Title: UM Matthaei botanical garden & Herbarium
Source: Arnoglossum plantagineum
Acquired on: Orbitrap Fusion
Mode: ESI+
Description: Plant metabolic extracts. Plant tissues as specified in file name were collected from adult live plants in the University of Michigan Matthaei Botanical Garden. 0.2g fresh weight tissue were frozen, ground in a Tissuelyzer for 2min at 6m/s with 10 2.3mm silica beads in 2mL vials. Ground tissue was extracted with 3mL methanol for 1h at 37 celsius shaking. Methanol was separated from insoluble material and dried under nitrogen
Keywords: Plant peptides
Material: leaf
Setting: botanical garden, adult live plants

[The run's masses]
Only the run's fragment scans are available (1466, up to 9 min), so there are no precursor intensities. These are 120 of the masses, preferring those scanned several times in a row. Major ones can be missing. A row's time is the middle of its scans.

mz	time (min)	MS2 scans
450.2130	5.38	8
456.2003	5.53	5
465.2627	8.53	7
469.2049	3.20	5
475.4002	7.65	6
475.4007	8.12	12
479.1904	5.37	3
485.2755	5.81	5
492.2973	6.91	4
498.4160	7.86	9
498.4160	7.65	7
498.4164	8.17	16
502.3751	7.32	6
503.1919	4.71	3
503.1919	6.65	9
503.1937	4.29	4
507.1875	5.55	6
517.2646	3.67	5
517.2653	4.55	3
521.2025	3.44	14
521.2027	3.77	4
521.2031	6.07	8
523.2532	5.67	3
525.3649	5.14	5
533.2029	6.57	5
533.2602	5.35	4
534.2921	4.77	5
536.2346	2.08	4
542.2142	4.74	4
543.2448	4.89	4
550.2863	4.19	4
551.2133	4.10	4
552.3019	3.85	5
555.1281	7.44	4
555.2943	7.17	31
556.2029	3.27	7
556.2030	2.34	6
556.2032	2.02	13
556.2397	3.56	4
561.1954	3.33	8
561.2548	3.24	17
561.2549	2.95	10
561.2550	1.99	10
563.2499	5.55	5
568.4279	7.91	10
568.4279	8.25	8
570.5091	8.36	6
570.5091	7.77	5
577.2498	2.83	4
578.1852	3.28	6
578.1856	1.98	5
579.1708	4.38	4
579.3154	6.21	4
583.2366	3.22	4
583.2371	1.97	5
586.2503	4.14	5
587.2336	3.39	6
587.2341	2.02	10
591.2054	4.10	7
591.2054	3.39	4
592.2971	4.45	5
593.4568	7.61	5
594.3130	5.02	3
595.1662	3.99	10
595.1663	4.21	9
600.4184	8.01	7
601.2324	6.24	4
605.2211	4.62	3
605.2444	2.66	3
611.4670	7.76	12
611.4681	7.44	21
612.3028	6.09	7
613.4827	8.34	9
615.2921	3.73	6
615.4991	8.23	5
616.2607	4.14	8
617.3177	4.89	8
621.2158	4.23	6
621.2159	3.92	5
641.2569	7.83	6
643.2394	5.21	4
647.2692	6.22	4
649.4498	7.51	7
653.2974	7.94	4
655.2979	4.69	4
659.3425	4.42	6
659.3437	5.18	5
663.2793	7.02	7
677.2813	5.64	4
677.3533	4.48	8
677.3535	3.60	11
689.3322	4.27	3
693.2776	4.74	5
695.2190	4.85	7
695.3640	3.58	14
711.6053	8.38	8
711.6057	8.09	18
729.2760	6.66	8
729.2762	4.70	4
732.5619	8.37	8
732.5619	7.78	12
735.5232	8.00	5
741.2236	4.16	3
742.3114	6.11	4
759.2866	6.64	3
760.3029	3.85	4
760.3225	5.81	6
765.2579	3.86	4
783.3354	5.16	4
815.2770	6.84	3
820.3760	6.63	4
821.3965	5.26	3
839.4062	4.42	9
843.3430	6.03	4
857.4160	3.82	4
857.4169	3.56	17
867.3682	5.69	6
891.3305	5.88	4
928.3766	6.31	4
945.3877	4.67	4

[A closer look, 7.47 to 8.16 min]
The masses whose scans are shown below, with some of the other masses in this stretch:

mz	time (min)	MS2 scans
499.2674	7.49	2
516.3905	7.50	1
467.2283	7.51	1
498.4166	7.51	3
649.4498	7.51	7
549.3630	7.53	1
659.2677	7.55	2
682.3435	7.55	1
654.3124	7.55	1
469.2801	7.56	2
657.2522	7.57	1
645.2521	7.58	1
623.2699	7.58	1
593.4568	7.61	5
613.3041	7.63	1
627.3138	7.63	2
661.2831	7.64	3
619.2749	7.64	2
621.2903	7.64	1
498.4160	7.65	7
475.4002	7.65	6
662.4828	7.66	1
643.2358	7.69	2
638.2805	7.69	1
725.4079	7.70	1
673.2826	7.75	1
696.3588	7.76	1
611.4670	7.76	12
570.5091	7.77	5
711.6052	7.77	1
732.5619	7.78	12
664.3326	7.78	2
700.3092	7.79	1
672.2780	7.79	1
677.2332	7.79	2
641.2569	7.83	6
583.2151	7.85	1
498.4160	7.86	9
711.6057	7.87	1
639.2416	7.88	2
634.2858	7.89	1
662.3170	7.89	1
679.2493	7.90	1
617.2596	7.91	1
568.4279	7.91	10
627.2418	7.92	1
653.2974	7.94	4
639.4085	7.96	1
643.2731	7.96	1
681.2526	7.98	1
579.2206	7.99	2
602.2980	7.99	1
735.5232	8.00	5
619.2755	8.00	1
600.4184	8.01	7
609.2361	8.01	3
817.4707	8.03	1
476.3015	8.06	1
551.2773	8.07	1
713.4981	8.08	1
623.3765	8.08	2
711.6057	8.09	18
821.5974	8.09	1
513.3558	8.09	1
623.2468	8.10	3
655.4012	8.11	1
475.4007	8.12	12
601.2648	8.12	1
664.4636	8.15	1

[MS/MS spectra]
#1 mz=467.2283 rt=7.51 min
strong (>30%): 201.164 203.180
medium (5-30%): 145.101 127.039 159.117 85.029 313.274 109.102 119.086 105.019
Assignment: Ranked ion formulas (unconfirmed): C24H35O9+ 0.83. Assuming C24H35O9+: assigned product ions: 203.180 C15H23+, 201.164 C15H21+, 159.117 C12H15+, 145.101 C11H13+, 127.039 C6H7O3+, 119.086 C9H11+, 109.102 C8H13+, 105.019 C3H5O4+, 85.029 C4H5O2+.

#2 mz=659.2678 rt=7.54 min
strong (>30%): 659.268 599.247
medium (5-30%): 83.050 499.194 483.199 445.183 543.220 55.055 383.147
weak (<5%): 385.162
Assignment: C32H44NaO13+; most likely C32H44O13 as [M+Na]+. No structure assigned.
Peaks: 659.268: precursor; 599.247: C30H40NaO11+ loss of C2H4O2; 445.183: C22H30NaO8+; 385.162: C20H26NaO6+; 383.147: C20H24NaO6+; 83.050: C5H7O+; 55.055: C4H7+

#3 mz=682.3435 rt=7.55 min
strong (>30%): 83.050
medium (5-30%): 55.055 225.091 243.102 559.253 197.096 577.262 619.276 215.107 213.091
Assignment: C34H52NO13+; most likely C34H48O13 as [M+NH4]+. No structure assigned.
Peaks: 619.276: C32H43O12+; 243.102: C15H15O3+; 225.091: C15H13O2+; 215.107: C14H15O2+; 213.091: C14H13O2+; 197.096: C14H13O+; 83.050: C5H7O+; 55.055: C4H7+

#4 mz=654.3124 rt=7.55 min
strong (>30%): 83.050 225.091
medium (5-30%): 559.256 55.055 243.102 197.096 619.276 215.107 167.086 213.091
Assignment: Comes out with scan 2, and the two masses fit one molecule, C32H44O13, as [M+Na]+ there and [M+NH4]+ here. So this ion is probably C32H48NO13+.
Peaks: 619.276: C32H43O12+ loss of H2O + NH3; 559.256: C30H39O10+; 243.102: C15H15O3+; 225.091: C15H13O2+; 215.107: C14H15O2+; 213.091: C14H13O2+; 197.096: C14H13O+; 167.086: C13H11+; 83.050: C5H7O+; 55.055: C4H7+

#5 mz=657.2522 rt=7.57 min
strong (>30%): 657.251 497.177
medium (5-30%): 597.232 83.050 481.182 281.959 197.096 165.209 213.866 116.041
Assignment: The ion is C32H42NaO13+.
Peaks: 657.251: precursor; 597.232: C30H38NaO11+ loss of C2H4O2; 497.177: C25H30NaO9+ loss of C7H12O4; 481.182: C25H30NaO8+ loss of C7H12O5; 197.096: C14H13O+; 83.050: C5H7O+
Candidates for C32H42O13 [M+Na]+, with the chance of each: CC=C(C)C(=O)OC1CC(OC(C)=O)C2(CO)COC3C2C12COC(O)C2C(C)(C12OC1(C)C1CC2OC2OC=CC21O)C3O, p=0.11; COC(=O)C12COC3C1C1(COC(O)C1C(C)(C14OC1(C)C1CC4OC4OC=CC41O)C3O)C(C(=O)C(C)C)CC2OC(C)=O, p=0.03; something else, p=0.86

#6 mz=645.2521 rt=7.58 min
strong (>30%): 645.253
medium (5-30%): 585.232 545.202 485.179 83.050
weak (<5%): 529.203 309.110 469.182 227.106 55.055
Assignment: C31H42NaO13+; most likely C31H42O13 as [M+Na]+. No structure assigned. Likely class: Prenol lipids.
Peaks: 645.253: precursor; 585.232: C29H38NaO11+ loss of C2H4O2; 529.203: C26H34NaO10+ loss of C5H8O3; 469.182: C24H30NaO8+ loss of C7H12O5; 309.110: C17H18NaO4+; 83.050: C5H7O+; 55.055: C4H7+

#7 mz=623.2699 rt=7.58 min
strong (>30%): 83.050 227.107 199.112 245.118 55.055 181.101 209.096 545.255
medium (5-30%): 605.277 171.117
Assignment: Elutes with scan 6, and together they fit one molecule, C31H42O13, as [M+Na]+ there and [M+H]+ here. The ion is then C31H43O13+.
Peaks: 245.118: C15H17O3+; 227.107: C15H15O2+; 209.096: C15H13O+; 199.112: C14H15O+; 181.101: C14H13+; 171.117: C13H15+; 83.050: C5H7O+; 55.055: C4H7+

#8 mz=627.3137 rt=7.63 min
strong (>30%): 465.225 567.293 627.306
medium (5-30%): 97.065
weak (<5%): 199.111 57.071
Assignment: C33H48NaO10+; most likely C33H48O10 as [M+Na]+. No structure assigned. Likely class: Prenol lipids.
Peaks: 567.293: C31H44NaO8+ loss of C2H4O2; 465.225: C26H34NaO6+ loss of C7H14O4; 97.065: C6H9O+
Candidates for C33H48O10 [M+Na]+, with the chance of each: C=C1C(OC(=O)C(C)CC)C(OC(=O)C=C(C)CC)C(C2(C)CO2)C2C(C(C)OC(C)=O)C(=O)C(OC(=O)C(C)CC)C12, p=0.20; C=C1C(OC(=O)C=C(C)CC)C(OC(=O)C(C)CC)C(C2(C)CO2)C2C(C(C)OC(C)=O)C(=O)C(OC(=O)C(C)CC)C12, p=0.06; C=C1C(OC(C)=O)CCC2(C)C(OC(C)=O)C(OC(C)=O)C3=C(C)CC(OC(=O)C(C)CC)C(C(OC(C)=O)C12)C3(C)C, p=0.03; something else, p=0.71

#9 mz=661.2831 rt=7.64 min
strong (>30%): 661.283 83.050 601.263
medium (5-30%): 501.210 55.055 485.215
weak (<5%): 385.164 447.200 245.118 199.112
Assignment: C32H46NaO13+; most likely C32H46O13 as [M+Na]+. No structure assigned.
Peaks: 661.283: precursor; 601.263: C30H42NaO11+ loss of C2H4O2; 501.210: C25H34NaO9+ loss of C7H12O4; 245.118: C15H17O3+; 199.112: C14H15O+; 83.050: C5H7O+; 55.055: C4H7+

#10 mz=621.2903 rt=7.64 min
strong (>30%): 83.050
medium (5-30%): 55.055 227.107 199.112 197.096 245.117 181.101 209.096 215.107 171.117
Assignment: Appears at about the same time as scan 9, and together they fit one molecule, C32H46O13, as [M+Na]+ there and [M+H-H2O]+ here. The ion is then C32H45O12+.
Peaks: 245.117: C15H17O3+; 227.107: C15H15O2+; 215.107: C14H15O2+; 209.096: C15H13O+; 199.112: C14H15O+; 197.096: C14H13O+; 181.101: C14H13+; 171.117: C13H15+; 83.050: C5H7O+; 55.055: C4H7+

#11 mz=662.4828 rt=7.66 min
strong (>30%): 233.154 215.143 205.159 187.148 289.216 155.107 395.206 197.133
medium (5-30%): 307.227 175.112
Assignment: Ranked ion formulas (unconfirmed): C35H68NO10+ 0.65. Top candidate: [M+NH4]+ of C35H64O10. Assuming C35H68NO10+: assigned ions: 307.227 C19H31O3+, 289.216 C19H29O2+, 233.154 C15H21O2+, 215.143 C15H19O+, 205.159 C14H21O+, 197.133 C15H17+, 187.148 C14H19+, 175.112 C12H15O+, 155.107 C9H15O2+.

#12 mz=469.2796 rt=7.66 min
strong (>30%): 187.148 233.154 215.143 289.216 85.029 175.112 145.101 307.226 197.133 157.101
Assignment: Best ion formula, uncertain: C25H41O8+.
Peaks: 307.226: C19H31O3+ loss of C6H10O5; 289.216: C19H29O2+ loss of C6H12O6; 233.154: C15H21O2+; 215.143: C15H19O+; 197.133: C15H17+; 187.148: C14H19+; 175.112: C12H15O+; 157.101: C12H13+; 145.101: C11H13+; 85.029: C4H5O2+

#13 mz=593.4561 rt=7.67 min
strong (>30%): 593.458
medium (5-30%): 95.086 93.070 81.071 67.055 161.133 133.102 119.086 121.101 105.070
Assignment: The ion is C39H61O4+.
Peaks: 593.458: precursor; 161.133: C12H17+; 133.102: C10H13+; 121.101: C9H13+; 119.086: C9H11+; 105.070: C8H9+; 95.086: C7H11+; 93.070: C7H9+; 81.071: C6H9+; 67.055: C5H7+

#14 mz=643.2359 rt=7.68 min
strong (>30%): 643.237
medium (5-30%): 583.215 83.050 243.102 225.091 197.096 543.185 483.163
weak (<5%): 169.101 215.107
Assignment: C31H40NaO13+; most likely C31H40O13 as [M+Na]+. No structure assigned. Likely class: Prenol lipids.
Peaks: 643.237: precursor; 583.215: C29H36NaO11+ loss of C2H4O2; 243.102: C15H15O3+; 225.091: C15H13O2+; 215.107: C14H15O2+; 197.096: C14H13O+; 169.101: C13H13+; 83.050: C5H7O+

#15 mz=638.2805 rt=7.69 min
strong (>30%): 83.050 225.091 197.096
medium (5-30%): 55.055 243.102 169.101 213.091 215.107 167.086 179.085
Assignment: Elutes with scan 14, and the two masses fit one molecule, C31H40O13, as [M+Na]+ there and [M+NH4]+ here. The ion is then C31H44NO13+.
Peaks: 243.102: C15H15O3+; 225.091: C15H13O2+; 215.107: C14H15O2+; 213.091: C14H13O2+; 197.096: C14H13O+; 179.085: C14H11+; 169.101: C13H13+; 167.086: C13H11+; 83.050: C5H7O+; 55.055: C4H7+

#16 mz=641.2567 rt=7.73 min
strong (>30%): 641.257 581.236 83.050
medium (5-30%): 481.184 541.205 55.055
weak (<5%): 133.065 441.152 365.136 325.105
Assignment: C32H42NaO12+; most likely C32H42O12 as [M+Na]+. No structure assigned.
Peaks: 641.257: precursor; 581.236: C30H38NaO10+ loss of C2H4O2; 441.152: C22H26NaO8+; 365.136: C20H22NaO5+; 325.105: C17H18NaO5+; 133.065: C9H9O+; 83.050: C5H7O+; 55.055: C4H7+
Candidates for C32H42O12 [M+Na]+, with the chance of each: CC=C(C)C(=O)OC1C(C)=C2C(C1OC(=O)C=C(C)C)C(C)(OC(C)=O)CC(OC(=O)C(C)=CC)C1(O)C2OC(=O)C1(C)O, p=0.13; CC=C(C)C(=O)OC1C(C)=C2C(C1OC(=O)C(C)=CC)C(C)(OC(C)=O)CC(OC(=O)C=C(C)C)C1(O)C2OC(=O)C1(C)O, p=0.05; something else, p=0.82

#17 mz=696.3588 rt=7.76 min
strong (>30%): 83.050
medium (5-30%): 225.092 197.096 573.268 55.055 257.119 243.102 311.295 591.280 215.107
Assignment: C35H54NO13+; most likely C35H50O13 as [M+NH4]+. No structure assigned.
Peaks: 591.280: C31H43O11+ loss of C4H11NO2; 311.295: C20H39O2+; 257.119: C16H17O3+; 243.102: C15H15O3+; 225.092: C15H13O2+; 215.107: C14H15O2+; 197.096: C14H13O+; 83.050: C5H7O+; 55.055: C4H7+

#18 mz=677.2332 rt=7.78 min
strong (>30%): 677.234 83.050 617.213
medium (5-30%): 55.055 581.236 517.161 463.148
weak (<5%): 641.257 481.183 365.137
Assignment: C32H43ClNaO12+; most likely C32H43ClO12 as [M+Na]+. No structure assigned.
Peaks: 677.234: precursor; 641.257: C32H42NaO12+ loss of HCl; 617.213: C30H39ClNaO10+ loss of C2H4O2; 463.148: C22H29ClNaO7+; 83.050: C5H7O+; 55.055: C4H7+

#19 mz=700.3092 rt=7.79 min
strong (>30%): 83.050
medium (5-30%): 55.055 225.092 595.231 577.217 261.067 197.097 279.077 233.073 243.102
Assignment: Ranked ion formulas (unconfirmed): C33H51NO13P+ 0.16. By mass alone: 83.050 C5H7O+, 55.055 C4H7+.

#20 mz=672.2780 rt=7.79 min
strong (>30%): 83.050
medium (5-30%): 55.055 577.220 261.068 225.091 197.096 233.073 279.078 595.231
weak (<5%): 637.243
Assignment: Appears at about the same time as scan 18, and the two masses fit one molecule, C32H43ClO12, as [M+Na]+ there and [M+NH4]+ here. That would make the ion C32H47ClNO12+.
Peaks: 637.243: C32H42ClO11+ loss of H2O + NH3; 595.231: C30H40ClO10+ loss of C2H7NO2; 577.220: C30H38ClO9+; 279.078: C15H16ClO3+; 261.068: C15H14ClO2+; 233.073: C14H14ClO+; 225.091: C15H13O2+; 197.096: C14H13O+; 83.050: C5H7O+; 55.055: C4H7+

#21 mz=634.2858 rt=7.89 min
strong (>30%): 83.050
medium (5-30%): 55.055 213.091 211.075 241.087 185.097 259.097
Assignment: Best ion formula, uncertain: C32H44NO12+.
Peaks: 259.097: C15H15O4+; 241.087: C15H13O3+; 213.091: C14H13O2+; 211.075: C14H11O2+; 185.097: C13H13O+; 83.050: C5H7O+; 55.055: C4H7+

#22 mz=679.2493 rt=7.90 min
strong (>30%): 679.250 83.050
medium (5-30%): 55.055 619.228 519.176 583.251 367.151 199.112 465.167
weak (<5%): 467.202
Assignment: C32H45ClNaO12+; most likely C32H45ClO12 as [M+Na]+. No structure assigned.
Peaks: 679.250: precursor; 619.228: C30H41ClNaO10+ loss of C2H4O2; 199.112: C14H15O+; 83.050: C5H7O+; 55.055: C4H7+

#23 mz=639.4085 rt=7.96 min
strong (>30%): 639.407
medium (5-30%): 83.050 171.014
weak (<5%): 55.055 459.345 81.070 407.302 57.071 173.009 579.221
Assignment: Ranked ion formulas (unconfirmed): C35H59O10+ 0.24. Neutral losses: C6H12O6 to 459.345. By mass alone: 83.050 C5H7O+, 81.070 C6H9+, 57.071 C4H9+, 55.055 C4H7+.

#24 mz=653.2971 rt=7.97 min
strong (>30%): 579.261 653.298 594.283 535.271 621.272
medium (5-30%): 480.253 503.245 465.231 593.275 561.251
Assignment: C37H41N4O7+; most likely C37H40N4O7 as [M+H]+. No structure assigned. Likely class: Tetrapyrroles and derivatives.
Peaks: 653.298: precursor; 621.272: C36H37N4O6+ loss of CH4O; 593.275: C35H37N4O5+ loss of C2H4O2; 579.261: C34H35N4O5+ loss of C3H6O2; 561.251: C34H33N4O4+ loss of C3H8O3; 480.253: C32H34NO3+ loss of C5H7N3O4
Candidates for C37H40N4O7 [M+H]+, with the chance of each: C=Cc1c(C)c2cc3nc(c4c5nc(cc6[nH]c(cc1[nH]2)c(C)c6CC)C(C)=C5C(=O)OC4(OC)C(=O)OC)C(CCC(=O)OC)C3C, p=0.30; C=Cc1c2[nH]c(c1C)C=C1N=C(C(=C(O)C(=O)OC)C3=NC(=CC4=NC(=C2)C(C)=C4CC)C(C)=C3C(=O)OC)C(CCC(=O)OC)C1C, p=0.24; CCC1=C(C=O)c2cc3[nH]c(cc4nc(c5c6[nH]c(cc1n2)c(C)c6C(=O)C5(OC)C(=O)OC)C(CCC(=O)OC)C4C)c(C)c3CC (in silico), p=0.03; something else, p=0.43

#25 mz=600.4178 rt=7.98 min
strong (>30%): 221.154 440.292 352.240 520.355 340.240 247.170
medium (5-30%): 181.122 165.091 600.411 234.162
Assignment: Ranked ion formulas (unconfirmed): C36H59NO4P+ 0.23.

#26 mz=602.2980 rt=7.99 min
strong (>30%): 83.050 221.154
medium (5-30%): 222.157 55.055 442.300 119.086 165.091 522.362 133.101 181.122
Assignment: By mass alone: 133.101 C10H13+, 119.086 C9H11+, 83.050 C5H7O+, 55.055 C4H7+.

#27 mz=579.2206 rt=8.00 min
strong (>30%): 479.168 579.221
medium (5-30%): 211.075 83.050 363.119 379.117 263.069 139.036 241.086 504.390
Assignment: C30H36NaO10+; most likely C30H36O10 as [M+Na]+. No structure assigned. Likely class: Prenol lipids.
Peaks: 579.221: precursor; 363.119: C20H20NaO5+; 263.069: C15H12NaO3+; 241.086: C15H13O3+; 211.075: C14H11O2+; 139.036: C5H8NaO3+; 83.050: C5H7O+

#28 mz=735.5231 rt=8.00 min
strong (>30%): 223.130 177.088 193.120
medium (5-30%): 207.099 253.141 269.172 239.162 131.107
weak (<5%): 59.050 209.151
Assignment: Ranked ion formulas (unconfirmed): C37H76NaO12+ 0.25. By mass alone: 131.107 C7H15O2+.

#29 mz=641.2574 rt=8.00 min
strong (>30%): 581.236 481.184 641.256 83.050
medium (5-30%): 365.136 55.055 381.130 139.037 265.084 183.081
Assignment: C32H42NaO12+; most likely C32H42O12 as [M+Na]+. No structure assigned.
Peaks: 641.256: precursor; 581.236: C30H38NaO10+ loss of C2H4O2; 481.184: C25H30NaO8+ loss of C7H12O4; 381.130: C20H22NaO6+; 365.136: C20H22NaO5+; 265.084: C15H14NaO3+; 183.081: C13H11O+; 139.037: C5H8NaO3+; 83.050: C5H7O+; 55.055: C4H7+
Candidates for C32H42O12 [M+Na]+, with the chance of each: CC=C(C)C(=O)OC1C(C)=C2C(C1OC(=O)C=C(C)C)C(C)(OC(C)=O)CC(OC(=O)C(C)=CC)C1(O)C2OC(=O)C1(C)O, p=0.12; CC=C(C)C(=O)OC1C(C)=C2C(C1OC(=O)C(C)=CC)C(C)(OC(C)=O)CC(OC(=O)C=C(C)C)C1(O)C2OC(=O)C1(C)O, p=0.05; something else, p=0.83

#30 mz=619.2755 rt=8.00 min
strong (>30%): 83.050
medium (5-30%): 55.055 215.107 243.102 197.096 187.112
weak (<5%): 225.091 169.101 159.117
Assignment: The ion is C32H43O12+.
Peaks: 243.102: C15H15O3+; 225.091: C15H13O2+; 215.107: C14H15O2+; 197.096: C14H13O+; 187.112: C13H15O+; 83.050: C5H7O+; 55.055: C4H7+

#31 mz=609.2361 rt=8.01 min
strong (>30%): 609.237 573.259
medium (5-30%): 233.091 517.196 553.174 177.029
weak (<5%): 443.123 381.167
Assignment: Neutral losses: HCl to 573.259, C4H8 to 553.174.

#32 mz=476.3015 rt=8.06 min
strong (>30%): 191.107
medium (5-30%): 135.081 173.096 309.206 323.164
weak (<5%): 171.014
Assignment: Likely CCCCOCCOCC(O)COc1ccc(C(C)(C)c2ccc(OCC3CO3)cc2)cc1 (C27H38O6, [M+NH4]+). Likely class: Benzene and substituted derivatives.
Peaks: 309.206: C18H29O4+ from *C(C)(C)c1ccc(OCC(O)COCCOCCCC)cc1; 191.107: C12H15O2+ from *C(C)(C)c1ccc(OCC2CO2)cc1; 173.096: C12H13O+; 135.081: C9H11O+
Candidates for C27H38O6 [M+NH4]+, with the chance of each: CCCCOCCOCC(O)COc1ccc(C(C)(C)c2ccc(OCC3CO3)cc2)cc1, p=0.77; something else, p=0.23

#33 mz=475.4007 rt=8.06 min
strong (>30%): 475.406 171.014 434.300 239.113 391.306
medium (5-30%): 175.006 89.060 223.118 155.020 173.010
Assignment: By mass alone: 89.060 C4H9O2+.

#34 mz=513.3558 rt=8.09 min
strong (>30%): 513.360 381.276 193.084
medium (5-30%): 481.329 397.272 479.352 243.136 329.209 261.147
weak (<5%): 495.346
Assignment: Ranked ion formulas (unconfirmed): C30H50NaO5+ 0.12. Neutral losses: CH4O to 481.329.

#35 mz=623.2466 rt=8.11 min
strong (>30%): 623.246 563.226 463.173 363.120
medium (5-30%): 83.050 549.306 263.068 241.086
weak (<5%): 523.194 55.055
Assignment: C32H40NaO11+; most likely C32H40O11 as [M+Na]+. No structure assigned. Likely class: Carboxylic acids and derivatives.
Peaks: 623.246: precursor; 563.226: C30H36NaO9+ loss of C2H4O2; 523.194: C27H32NaO9+ loss of C5H8O2; 463.173: C25H28NaO7+ loss of C7H12O4; 363.120: C20H20NaO5+; 263.068: C15H12NaO3+; 241.086: C15H13O3+; 83.050: C5H7O+; 55.055: C4H7+

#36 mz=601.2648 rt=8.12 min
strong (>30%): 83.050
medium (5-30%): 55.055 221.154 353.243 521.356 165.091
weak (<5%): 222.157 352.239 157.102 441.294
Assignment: Appears at about the same time as scan 35, and the two masses fit one molecule, C32H40O11, as [M+Na]+ there and [M+H]+ here. The ion is then C32H41O11+.
Peaks: 221.154: C14H21O2+; 165.091: C10H13O2+; 83.050: C5H7O+; 55.055: C4H7+

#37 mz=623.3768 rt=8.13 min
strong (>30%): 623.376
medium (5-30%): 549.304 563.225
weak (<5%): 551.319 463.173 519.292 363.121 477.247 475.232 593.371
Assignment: Best ion formula, uncertain: C32H56NaO10+.
Peaks: 623.376: precursor; 551.319: C28H48NaO9+ loss of C4H8O; 549.304: C28H46NaO9+ loss of C4H10O; 519.292: C27H44NaO8+ loss of C5H12O2; 477.247: C24H38NaO8+ loss of C8H18O2

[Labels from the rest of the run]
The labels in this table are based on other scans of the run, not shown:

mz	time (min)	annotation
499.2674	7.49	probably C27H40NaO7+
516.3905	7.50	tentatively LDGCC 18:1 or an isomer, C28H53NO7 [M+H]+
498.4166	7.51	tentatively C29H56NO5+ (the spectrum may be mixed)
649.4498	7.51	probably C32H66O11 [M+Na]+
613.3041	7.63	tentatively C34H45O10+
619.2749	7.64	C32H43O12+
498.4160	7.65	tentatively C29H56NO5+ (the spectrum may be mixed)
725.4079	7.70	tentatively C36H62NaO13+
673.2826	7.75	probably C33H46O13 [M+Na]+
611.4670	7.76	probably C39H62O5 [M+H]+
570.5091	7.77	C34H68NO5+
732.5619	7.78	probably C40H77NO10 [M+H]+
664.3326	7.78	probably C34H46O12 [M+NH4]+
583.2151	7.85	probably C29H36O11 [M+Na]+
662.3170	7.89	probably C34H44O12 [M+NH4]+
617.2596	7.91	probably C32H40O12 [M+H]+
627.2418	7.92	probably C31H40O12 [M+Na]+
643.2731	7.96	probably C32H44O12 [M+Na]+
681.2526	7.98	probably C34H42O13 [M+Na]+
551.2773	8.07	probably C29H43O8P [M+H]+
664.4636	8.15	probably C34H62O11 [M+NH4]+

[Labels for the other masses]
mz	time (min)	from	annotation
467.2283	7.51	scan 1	not assigned
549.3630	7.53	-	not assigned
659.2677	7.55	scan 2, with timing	probably [M+Na]+ of the molecule that gives 654.3124 (C32H44O13)
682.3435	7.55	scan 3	probably C34H48O13 [M+NH4]+
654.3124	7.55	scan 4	probably C32H44O13 [M+NH4]+
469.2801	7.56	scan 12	tentatively C25H41O8+
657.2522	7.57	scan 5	C32H42NaO13+
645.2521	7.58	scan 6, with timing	probably [M+Na]+ of the molecule that gives 623.2699 (C31H42O13)
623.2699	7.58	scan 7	probably C31H42O13 [M+H]+
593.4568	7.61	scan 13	C39H61O4+
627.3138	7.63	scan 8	probably C33H48O10 [M+Na]+
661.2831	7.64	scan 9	probably C32H46O13 [M+Na]+
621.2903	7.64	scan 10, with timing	probably [M+H-H2O]+ of the molecule that gives 661.2831 (C32H46O13)
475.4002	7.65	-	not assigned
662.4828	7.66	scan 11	not assigned
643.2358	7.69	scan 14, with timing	probably [M+Na]+ of the molecule that gives 638.2805 (C31H40O13)
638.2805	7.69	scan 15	probably C31H40O13 [M+NH4]+
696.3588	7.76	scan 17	probably C35H50O13 [M+NH4]+
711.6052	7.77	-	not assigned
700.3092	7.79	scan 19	not assigned
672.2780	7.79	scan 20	probably C32H43ClO12 [M+NH4]+
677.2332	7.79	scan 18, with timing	probably [M+Na]+ of the molecule that gives 672.2780 (C32H43ClO12)
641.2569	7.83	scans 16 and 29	probably C32H42O12 [M+Na]+
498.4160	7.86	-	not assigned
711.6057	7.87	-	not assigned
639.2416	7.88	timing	probably [M+Na]+ of the molecule that gives 617.2596 (C32H40O12)
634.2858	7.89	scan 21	tentatively C32H44NO12+
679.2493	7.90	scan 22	probably C32H45ClO12 [M+Na]+
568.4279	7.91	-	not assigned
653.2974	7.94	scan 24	probably C37H40N4O7 [M+H]+
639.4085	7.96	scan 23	not assigned
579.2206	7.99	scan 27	probably C30H36O10 [M+Na]+
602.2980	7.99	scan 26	not assigned
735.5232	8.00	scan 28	not assigned
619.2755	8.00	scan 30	C32H43O12+
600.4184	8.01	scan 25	not assigned
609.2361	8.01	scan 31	not assigned
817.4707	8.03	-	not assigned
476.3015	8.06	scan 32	likely CCCCOCCOCC(O)COc1ccc(C(C)(C)c2ccc(OCC3CO3)cc2)cc1, C27H38O6 [M+NH4]+, usually a lab contaminant
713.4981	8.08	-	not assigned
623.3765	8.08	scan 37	tentatively C32H56NaO10+
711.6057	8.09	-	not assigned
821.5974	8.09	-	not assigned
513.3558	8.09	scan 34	not assigned
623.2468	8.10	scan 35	probably C32H40O11 [M+Na]+
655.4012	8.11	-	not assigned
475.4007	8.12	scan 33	not assigned
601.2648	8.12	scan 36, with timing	probably [M+H]+ of the molecule that gives 623.2468 (C32H40O11)

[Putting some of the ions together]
- At 7.55 min, 2 masses probably come from one molecule, C32H44O13: 654.3124 [M+NH4]+ and 659.2677 [M+Na]+.
- At 7.58 min, 2 masses probably come from one molecule, C31H42O13: 623.2699 [M+H]+ and 645.2521 [M+Na]+.
- At 7.64 min, 2 masses probably come from one molecule, C32H46O13: 661.2831 [M+Na]+ and 621.2903 [M+H-H2O]+.
- At 7.69 min, 2 masses probably come from one molecule, C31H40O13: 638.2805 [M+NH4]+ and 643.2358 [M+Na]+.
- At 7.79 min, 2 masses probably come from one molecule, C32H43ClO12: 672.2780 [M+NH4]+ and 677.2332 [M+Na]+.
- At 7.91 min, 2 masses probably come from one molecule, C32H40O12: 617.2596 [M+H]+ and 639.2416 [M+Na]+.
- At 8.10 min, 2 masses probably come from one molecule, C32H40O11: 623.2468 [M+Na]+ and 601.2648 [M+H]+.